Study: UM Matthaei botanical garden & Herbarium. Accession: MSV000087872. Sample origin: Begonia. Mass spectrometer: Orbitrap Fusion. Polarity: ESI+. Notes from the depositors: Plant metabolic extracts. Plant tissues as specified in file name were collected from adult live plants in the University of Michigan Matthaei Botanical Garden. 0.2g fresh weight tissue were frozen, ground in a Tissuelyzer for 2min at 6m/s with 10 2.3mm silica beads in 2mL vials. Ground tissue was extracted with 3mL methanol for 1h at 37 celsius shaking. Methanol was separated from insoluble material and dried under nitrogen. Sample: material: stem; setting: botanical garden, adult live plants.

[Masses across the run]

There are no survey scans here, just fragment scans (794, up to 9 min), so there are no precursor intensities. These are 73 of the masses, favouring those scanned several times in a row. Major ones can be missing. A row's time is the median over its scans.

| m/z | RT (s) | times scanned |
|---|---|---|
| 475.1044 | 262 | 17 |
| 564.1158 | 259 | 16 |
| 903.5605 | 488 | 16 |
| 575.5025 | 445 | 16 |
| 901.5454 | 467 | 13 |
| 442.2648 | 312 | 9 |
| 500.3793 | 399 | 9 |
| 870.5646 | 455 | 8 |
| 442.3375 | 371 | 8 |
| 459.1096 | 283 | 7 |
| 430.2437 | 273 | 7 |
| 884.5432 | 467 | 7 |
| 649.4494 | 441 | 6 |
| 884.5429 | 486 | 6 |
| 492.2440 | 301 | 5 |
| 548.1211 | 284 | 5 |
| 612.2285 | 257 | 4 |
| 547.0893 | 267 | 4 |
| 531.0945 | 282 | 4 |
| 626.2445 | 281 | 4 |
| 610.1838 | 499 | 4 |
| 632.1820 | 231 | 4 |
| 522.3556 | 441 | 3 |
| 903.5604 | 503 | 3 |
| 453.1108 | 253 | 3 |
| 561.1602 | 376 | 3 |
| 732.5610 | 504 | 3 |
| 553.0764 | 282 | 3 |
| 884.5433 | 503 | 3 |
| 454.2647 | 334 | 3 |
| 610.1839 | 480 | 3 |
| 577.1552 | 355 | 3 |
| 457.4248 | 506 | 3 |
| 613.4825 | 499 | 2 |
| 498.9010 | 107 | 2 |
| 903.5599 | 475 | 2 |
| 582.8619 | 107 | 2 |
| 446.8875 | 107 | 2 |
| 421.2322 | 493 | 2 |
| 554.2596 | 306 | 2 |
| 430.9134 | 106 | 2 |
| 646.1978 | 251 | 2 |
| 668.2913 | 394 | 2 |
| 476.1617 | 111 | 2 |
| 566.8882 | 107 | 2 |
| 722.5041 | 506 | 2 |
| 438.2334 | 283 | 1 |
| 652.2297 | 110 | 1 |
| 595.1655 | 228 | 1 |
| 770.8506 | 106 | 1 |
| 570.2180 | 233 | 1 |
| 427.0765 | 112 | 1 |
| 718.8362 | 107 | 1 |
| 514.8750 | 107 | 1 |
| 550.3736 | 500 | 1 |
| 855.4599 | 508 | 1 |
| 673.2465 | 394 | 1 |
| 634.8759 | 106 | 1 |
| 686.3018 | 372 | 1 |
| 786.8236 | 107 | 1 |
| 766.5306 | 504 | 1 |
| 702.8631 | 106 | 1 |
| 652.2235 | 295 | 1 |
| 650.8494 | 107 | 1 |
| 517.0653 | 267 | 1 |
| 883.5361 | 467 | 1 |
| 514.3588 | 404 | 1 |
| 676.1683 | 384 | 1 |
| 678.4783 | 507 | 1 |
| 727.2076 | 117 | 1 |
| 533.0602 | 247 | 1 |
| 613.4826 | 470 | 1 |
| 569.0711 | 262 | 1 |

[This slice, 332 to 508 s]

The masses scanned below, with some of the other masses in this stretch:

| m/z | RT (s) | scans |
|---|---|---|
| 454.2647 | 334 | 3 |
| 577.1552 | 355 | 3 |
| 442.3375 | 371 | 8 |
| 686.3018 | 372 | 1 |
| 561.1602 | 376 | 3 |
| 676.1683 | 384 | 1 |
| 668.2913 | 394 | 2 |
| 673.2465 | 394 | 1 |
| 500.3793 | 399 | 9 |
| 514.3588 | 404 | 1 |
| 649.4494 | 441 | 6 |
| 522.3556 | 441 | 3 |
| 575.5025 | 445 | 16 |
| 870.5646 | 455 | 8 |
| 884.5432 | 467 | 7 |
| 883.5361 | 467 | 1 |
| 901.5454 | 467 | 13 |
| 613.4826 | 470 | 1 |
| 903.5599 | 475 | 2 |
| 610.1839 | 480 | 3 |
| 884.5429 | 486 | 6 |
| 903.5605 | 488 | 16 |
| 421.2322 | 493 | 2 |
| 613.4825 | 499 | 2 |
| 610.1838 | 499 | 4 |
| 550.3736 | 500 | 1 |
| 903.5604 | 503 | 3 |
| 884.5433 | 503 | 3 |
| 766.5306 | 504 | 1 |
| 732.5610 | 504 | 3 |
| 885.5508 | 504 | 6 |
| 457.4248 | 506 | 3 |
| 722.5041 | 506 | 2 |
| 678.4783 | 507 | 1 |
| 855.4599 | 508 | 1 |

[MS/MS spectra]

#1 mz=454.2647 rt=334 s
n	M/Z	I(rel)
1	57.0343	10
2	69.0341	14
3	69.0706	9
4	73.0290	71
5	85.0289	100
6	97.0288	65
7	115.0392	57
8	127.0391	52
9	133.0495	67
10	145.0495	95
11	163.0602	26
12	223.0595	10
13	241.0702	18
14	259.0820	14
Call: Ion C20H40NO10+, likely [M+NH4]+ of C20H36O10; structure open. Estimated probability 1.00. Class: Fatty Acyls.
Peak formulas, by exact mass:
57.0343 = C3H5O+
69.0341 = C4H5O+
69.0706 = C5H9+
73.0290 = C3H5O2+
85.0289 = C4H5O2+
97.0288 = C5H5O2+
115.0392 = C5H7O3+
127.0391 = C6H7O3+
133.0495 = C5H9O4+
145.0495 = C6H9O4+
163.0602 = C6H11O5+
223.0595 = C11H11O5+
241.0702 = C11H13O6+

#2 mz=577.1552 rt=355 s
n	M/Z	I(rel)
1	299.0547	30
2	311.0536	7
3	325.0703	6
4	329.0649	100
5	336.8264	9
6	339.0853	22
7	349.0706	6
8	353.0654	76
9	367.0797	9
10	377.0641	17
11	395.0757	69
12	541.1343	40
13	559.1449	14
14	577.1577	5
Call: Ion C27H29O14+, likely [M+H]+ of C27H28O14; structure open. Estimated probability 0.98.
Peak formulas, by exact mass:
299.0547 = C16H11O6+
325.0703 = C18H13O6+
329.0649 = C17H13O7+
339.0853 = C19H15O6+
349.0706 = C20H13O6+
353.0654 = C19H13O7+
367.0797 = C20H15O7+
395.0757 = C21H15O8+
541.1343 = C27H25O12+ (loss of 2 H2O)
559.1449 = C27H27O13+ (loss of H2O)
577.1577 = precursor

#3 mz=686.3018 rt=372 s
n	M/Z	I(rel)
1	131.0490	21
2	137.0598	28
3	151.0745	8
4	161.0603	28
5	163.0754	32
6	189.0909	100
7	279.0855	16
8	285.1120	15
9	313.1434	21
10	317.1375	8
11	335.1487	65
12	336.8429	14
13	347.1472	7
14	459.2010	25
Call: Tentative composition C32H48NO15+. Estimated probability 0.74.
Candidates for C32H44O15 [M+NH4]+, with the chance of each:
COc1cc(C2Oc3c(OC)cc(CCCO)cc3C2COC2OC(COC3OC(C)C(O)C(O)C3O)C(O)C(O)C2O)ccc1O, p=0.10
COc1cc(C2Oc3c(OC)cc(CCCOC4OC(CO)C(O)C(O)C4O)cc3C2COC2OC(C)C(O)C(O)C2O)ccc1O, p=0.09
not listed, p=0.81
Peak formulas, by exact mass:
131.0490 = C9H7O+
137.0598 = C8H9O2+
151.0745 = C9H11O2+
161.0603 = C10H9O2+
163.0754 = C10H11O2+
189.0909 = C12H13O2+
279.0855 = C14H15O6+
285.1120 = C17H17O4+
313.1434 = C19H21O4+
317.1375 = C18H21O5+
335.1487 = C18H23O6+
459.2010 = C25H31O8+

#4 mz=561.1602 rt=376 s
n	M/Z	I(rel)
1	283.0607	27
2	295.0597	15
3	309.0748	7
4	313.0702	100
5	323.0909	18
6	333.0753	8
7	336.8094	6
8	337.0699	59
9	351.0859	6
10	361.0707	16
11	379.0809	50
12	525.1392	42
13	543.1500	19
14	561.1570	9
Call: Ion C27H29O13+, likely [M+H]+ of C27H28O13; structure open. Estimated probability 0.97. Class: Flavonoids.
Peak formulas, by exact mass:
283.0607 = C16H11O5+
295.0597 = C17H11O5+
309.0748 = C18H13O5+
313.0702 = C17H13O6+
323.0909 = C19H15O5+
333.0753 = C20H13O5+
337.0699 = C19H13O6+
351.0859 = C20H15O6+
379.0809 = C21H15O7+
525.1392 = C27H25O11+ (loss of 2 H2O)
543.1500 = C27H27O12+ (loss of H2O)
561.1570 = precursor

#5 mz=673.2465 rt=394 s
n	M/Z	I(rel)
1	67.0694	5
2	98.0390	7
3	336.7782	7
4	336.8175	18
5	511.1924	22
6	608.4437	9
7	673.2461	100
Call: Composition C32H42NaO14+; not identified further. Another ion of the same compound would help confirm this.

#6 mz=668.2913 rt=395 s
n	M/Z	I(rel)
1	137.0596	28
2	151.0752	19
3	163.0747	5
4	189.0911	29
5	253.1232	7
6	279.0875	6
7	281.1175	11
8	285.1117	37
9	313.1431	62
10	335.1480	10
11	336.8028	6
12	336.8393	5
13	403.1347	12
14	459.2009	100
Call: Ion C32H46NO14+, likely [M+NH4]+ of C32H42O14; structure open. Estimated probability 0.93. Class: 2-arylbenzofuran flavonoids.
Peak formulas, by exact mass:
137.0596 = C8H9O2+
151.0752 = C9H11O2+
163.0747 = C10H11O2+
189.0911 = C12H13O2+
253.1232 = C17H17O2+
279.0875 = C14H15O6+
281.1175 = C18H17O3+
285.1117 = C17H17O4+
313.1431 = C19H21O4+
335.1480 = C18H23O6+
459.2009 = C25H31O8+

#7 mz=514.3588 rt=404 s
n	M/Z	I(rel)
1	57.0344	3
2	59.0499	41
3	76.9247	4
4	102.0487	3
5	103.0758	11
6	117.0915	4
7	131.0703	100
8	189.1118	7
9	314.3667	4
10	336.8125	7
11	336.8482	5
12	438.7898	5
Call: Ion C24H52NO10+, likely [M+NH4]+ of C24H48O10; structure open. Estimated probability 0.97.
Candidates for C24H48O10 [M+NH4]+, with the chance of each:
CC(O)COC(C)COC(C)COC(C)COC(C)COC(C)COC(C)COC(C)C(=O)O (in silico), p=0.16
CC(O)COC(C)COC(C)COC(C)C(=O)OC(C)COC(C)COC(C)COC(C)CO, p=0.08
CC(O)COC(C)COC(C)COC(C)COC(C)COC(C)COC(C)COCCC(=O)O, p=0.04
not listed, p=0.72
Peak formulas, by exact mass:
59.0499 = C3H7O+
103.0758 = C5H11O2+
117.0915 = C6H13O2+
131.0703 = C6H11O3+
189.1118 = C9H17O4+

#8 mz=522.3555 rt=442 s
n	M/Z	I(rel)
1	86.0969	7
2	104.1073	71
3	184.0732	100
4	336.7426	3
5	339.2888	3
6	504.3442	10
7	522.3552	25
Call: Level 3: LPC 18:1 | C26H52NO7P | [M+H]+.
Peak formulas, by exact mass:
86.0969 = C5H12N+
104.1073 = C5H14NO+
184.0732 = C5H15NO4P+
504.3442 = C26H51NO6P+ (loss of H2O)
522.3552 = precursor

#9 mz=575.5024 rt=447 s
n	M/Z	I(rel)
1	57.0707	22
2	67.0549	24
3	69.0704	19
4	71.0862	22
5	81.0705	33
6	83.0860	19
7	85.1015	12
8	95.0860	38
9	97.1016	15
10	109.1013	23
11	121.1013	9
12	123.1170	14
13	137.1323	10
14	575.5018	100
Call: Ion C37H67O4+, likely [M+H-H2O]+ of C37H68O5; structure open. Estimated probability 0.87.
Peak formulas, by exact mass:
57.0707 = C4H9+
67.0549 = C5H7+
69.0704 = C5H9+
71.0862 = C5H11+
81.0705 = C6H9+
83.0860 = C6H11+
85.1015 = C6H13+
95.0860 = C7H11+
97.1016 = C7H13+
109.1013 = C8H13+
121.1013 = C9H13+
123.1170 = C9H15+
137.1323 = C10H17+
575.5018 = precursor

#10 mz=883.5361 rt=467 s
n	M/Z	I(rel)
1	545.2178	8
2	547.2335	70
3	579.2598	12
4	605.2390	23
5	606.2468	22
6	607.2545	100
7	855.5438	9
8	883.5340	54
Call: Tentative composition C55H71N4O6+. Estimated probability 0.67. Class: Tetrapyrroles and derivatives.
Candidates for C55H70N4O6 [M+H]+, with the chance of each:
C=Cc1c(C)c2cc3nc(c4c5[nH]c(cc6nc(cc1[nH]2)C(C=O)=C6CC)c(C)c5C(=O)C4C(=O)OC)C(CCC(=O)OCC=C(C)CCCC(C)CCCC(C)CCC=C(C)C)C3C (in silico), p=0.08
C=CC1=C(C)C2=NC1=CC1=NC(=C(CC)C1=CO)C=C1N=C3C(=C1C)C(=O)C(C(=O)OC)C3=C1NC(=C2)C(C)C1CCC(=O)OCC=C(C)CCCC(C)CCCC1(C)CCC1C(C)C, p=0.06
C=CC1=C(C)C2=NC1=CC1=NC(=CC3=NC4=C(C5=NC(=C2)C(C)C5CCC(=O)OCC=C(C)CCCC(C)CCCC(C)CCC=C(C)C)C(O)(C(=O)OC)C(=O)C4=C3C)C(CC)=C1C (in silico), p=0.04
not listed, p=0.82
Peak formulas, by exact mass:
545.2178 = C33H29N4O4+
547.2335 = C33H31N4O4+
579.2598 = C34H35N4O5+
605.2390 = C35H33N4O6+
606.2468 = C35H34N4O6+•
607.2545 = C35H35N4O6+
855.5438 = C54H71N4O5+ (loss of CO)
883.5340 = precursor

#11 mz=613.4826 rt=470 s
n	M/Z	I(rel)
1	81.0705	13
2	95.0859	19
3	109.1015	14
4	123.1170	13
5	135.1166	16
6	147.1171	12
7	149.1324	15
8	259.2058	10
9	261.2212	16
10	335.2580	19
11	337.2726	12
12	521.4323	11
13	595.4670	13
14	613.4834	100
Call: Ion C39H65O5+, likely [M+H]+ of C39H64O5; structure open. Estimated probability 0.94. Class: Glycerolipids.
Peak formulas, by exact mass:
81.0705 = C6H9+
95.0859 = C7H11+
109.1015 = C8H13+
123.1170 = C9H15+
135.1166 = C10H15+
147.1171 = C11H15+
149.1324 = C11H17+
259.2058 = C18H27O+
261.2212 = C18H29O+
335.2580 = C21H35O3+
337.2726 = C21H37O3+
613.4834 = precursor

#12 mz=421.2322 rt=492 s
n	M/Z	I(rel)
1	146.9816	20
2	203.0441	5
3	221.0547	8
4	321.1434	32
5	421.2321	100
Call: Ion C18H39NaO7P+, likely [M+Na]+ of C18H39O7P; structure open. Estimated probability 1.00.
Candidates for C18H39O7P [M+Na]+, with the chance of each:
Tri(butoxyethyl)phosphate, CCCCOCCOP(=O)(OCCOCCCC)OCCOCCCC, p=0.17
not listed, p=0.83
Peak formulas, by exact mass:
146.9816 = C2H5NaO4P+
203.0441 = C6H13NaO4P+
221.0547 = C6H15NaO5P+
321.1434 = C12H27NaO6P+
421.2321 = precursor

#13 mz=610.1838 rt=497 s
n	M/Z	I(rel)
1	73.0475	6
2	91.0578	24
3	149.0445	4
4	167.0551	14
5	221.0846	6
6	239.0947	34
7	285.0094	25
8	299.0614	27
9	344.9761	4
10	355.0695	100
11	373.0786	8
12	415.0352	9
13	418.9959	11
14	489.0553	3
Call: Reads as siloxane background ion. Estimated probability 0.95.

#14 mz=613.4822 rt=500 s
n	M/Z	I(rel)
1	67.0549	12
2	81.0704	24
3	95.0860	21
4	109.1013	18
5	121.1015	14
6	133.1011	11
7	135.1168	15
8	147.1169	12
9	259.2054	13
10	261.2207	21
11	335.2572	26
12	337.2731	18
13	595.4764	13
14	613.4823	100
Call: Composition C39H65O5+; not identified further. Estimated probability 1.00. Class: Glycerolipids.
Peak formulas, by exact mass:
67.0549 = C5H7+
81.0704 = C6H9+
95.0860 = C7H11+
109.1013 = C8H13+
121.1015 = C9H13+
133.1011 = C10H13+
135.1168 = C10H15+
147.1169 = C11H15+
259.2054 = C18H27O+
261.2207 = C18H29O+
335.2572 = C21H35O3+
337.2731 = C21H37O3+
613.4823 = precursor

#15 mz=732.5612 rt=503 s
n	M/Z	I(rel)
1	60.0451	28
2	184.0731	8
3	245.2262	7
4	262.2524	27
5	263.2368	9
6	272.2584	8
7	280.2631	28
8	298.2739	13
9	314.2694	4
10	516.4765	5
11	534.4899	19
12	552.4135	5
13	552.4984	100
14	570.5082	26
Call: Ion C40H78NO10+, likely [M+H]+ of C40H77NO10; structure open. Estimated probability 0.99. Class: Sphingolipids.
Peak formulas, by exact mass:
60.0451 = C2H6NO+
245.2262 = C18H29+
262.2524 = C18H32N+
263.2368 = C18H31O+
272.2584 = C16H34NO2+
280.2631 = C18H34NO+
298.2739 = C18H36NO2+
314.2694 = C18H36NO3+
534.4899 = C34H64NO3+
552.4135 = C28H58NO9+
552.4984 = C34H66NO4+
570.5082 = C34H68NO5+

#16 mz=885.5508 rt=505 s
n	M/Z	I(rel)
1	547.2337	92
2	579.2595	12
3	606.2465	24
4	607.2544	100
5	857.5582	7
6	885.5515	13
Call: Tentatively Pheophytin-b, C=Cc1c(C)c2cc3nc(c4c5[nH]c(cc6nc(cc1[nH]2)C(C=O)=C6CC)c(C)c5C(=O)C4C(=O)OC)C(CCC(=O)OCC=C(C)CCCC(C)CCCC(C)CCCC(C)C)C3C or a related isomer (C55H72N4O6, [M+H]+). Estimated probability 0.67. Class: Tetrapyrroles and derivatives.
Peak formulas, by exact mass:
547.2337 = C33H31N4O4+
579.2595 = C34H35N4O5+
606.2465 = C35H34N4O6+•
607.2544 = C35H35N4O6+
857.5582 = C54H73N4O5+ (loss of CO)
885.5515 = precursor

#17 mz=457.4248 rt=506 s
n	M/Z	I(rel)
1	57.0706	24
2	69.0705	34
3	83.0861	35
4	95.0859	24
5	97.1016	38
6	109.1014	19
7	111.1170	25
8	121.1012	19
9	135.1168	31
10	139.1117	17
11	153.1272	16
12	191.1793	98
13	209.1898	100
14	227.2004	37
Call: Composition C28H57O4+; not identified further. Estimated probability 0.96.
Peak formulas, by exact mass:
57.0706 = C4H9+
69.0705 = C5H9+
83.0861 = C6H11+
95.0859 = C7H11+
97.1016 = C7H13+
109.1014 = C8H13+
111.1170 = C8H15+
121.1012 = C9H13+
135.1168 = C10H15+
139.1117 = C9H15O+
153.1272 = C10H17O+
191.1793 = C14H23+
209.1898 = C14H25O+
227.2004 = C14H27O2+

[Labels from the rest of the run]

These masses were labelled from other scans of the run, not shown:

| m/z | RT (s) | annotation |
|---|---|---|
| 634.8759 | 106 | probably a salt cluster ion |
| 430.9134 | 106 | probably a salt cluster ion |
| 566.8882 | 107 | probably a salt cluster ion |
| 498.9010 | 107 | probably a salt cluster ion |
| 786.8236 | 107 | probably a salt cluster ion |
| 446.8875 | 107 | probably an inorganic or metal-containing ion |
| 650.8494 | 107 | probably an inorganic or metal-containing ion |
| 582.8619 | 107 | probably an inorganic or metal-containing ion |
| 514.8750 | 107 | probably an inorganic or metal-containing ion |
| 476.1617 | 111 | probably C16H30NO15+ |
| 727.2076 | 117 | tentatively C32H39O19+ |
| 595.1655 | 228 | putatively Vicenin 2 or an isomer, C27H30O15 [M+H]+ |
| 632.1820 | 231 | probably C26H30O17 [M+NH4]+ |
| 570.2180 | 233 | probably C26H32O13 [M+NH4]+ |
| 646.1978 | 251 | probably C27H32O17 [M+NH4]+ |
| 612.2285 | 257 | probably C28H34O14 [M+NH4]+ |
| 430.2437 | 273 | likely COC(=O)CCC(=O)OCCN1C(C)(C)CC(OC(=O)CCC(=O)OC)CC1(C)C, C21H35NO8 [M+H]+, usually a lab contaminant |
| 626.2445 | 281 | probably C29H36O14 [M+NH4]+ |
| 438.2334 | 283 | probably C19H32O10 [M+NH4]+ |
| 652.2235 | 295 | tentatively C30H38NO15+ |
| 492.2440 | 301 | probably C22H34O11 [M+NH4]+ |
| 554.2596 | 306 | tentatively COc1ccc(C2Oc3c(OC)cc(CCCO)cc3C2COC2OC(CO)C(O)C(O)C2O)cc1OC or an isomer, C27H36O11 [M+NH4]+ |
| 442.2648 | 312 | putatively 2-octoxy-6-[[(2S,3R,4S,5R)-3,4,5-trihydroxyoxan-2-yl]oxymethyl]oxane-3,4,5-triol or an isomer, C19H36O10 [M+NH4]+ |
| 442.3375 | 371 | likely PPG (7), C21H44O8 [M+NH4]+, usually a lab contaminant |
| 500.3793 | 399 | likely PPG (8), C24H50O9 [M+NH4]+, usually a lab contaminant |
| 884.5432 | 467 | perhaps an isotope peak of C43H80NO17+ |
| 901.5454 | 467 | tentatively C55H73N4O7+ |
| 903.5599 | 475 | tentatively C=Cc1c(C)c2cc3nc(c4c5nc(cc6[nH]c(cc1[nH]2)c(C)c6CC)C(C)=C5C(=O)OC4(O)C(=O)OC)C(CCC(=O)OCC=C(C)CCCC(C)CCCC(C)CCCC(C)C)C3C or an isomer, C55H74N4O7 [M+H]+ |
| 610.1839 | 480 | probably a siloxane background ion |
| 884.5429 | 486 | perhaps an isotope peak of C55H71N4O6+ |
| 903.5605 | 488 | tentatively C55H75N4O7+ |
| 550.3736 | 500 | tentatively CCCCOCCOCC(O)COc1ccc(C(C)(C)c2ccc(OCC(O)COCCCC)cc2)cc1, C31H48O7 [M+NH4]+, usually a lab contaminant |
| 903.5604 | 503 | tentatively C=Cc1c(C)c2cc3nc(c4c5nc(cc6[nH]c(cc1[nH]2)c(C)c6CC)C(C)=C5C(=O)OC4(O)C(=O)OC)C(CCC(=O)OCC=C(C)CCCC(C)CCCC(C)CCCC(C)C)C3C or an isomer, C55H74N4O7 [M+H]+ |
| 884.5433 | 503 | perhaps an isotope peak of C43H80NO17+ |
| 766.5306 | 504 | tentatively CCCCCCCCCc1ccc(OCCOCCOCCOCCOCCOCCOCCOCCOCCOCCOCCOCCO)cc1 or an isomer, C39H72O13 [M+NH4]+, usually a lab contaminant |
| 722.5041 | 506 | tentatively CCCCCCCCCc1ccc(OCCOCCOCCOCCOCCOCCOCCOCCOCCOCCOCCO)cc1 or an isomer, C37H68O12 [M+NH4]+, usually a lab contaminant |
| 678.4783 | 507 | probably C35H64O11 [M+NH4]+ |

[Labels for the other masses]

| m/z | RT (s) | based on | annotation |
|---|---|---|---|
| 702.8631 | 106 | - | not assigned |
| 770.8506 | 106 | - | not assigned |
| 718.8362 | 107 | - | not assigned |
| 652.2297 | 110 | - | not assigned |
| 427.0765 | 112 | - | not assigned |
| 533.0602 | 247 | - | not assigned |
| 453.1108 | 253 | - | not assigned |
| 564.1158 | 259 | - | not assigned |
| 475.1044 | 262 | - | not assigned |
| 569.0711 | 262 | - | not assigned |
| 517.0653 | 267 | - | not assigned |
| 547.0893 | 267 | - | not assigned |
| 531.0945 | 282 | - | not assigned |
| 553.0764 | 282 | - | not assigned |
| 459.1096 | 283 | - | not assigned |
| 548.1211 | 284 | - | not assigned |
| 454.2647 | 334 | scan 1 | probably C20H36O10 [M+NH4]+ |
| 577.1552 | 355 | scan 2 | probably C27H28O14 [M+H]+ |
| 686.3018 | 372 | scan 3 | tentatively C32H48NO15+ |
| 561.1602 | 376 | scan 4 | probably C27H28O13 [M+H]+ |
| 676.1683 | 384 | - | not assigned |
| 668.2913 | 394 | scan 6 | probably C32H42O14 [M+NH4]+ |
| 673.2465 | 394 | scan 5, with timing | probably [M+Na]+ of the molecule that gives 668.2913 (C32H42O14) |
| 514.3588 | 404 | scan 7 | probably C24H48O10 [M+NH4]+ |
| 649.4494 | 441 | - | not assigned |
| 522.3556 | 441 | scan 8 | LPC 18:1, C26H52NO7P [M+H]+ |
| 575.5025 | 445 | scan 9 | probably C37H68O5 [M+H-H2O]+ |
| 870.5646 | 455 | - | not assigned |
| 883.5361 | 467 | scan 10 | tentatively C55H71N4O6+ |
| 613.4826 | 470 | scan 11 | probably C39H64O5 [M+H]+ |
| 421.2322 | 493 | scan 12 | probably C18H39O7P [M+Na]+ |
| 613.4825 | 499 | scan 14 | C39H65O5+ |
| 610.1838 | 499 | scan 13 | probably a siloxane background ion |
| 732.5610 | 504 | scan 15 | probably C40H77NO10 [M+H]+ |
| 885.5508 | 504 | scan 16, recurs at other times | tentatively Pheophytin-b or an isomer, C55H72N4O6 [M+H]+ (perhaps background, or a peak's tail) |
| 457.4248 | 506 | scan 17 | C28H57O4+ |
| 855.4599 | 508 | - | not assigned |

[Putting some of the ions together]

- At 394 s, 2 masses probably come from one molecule, C32H42O14: 668.2913 [M+NH4]+ and 673.2465 [M+Na]+.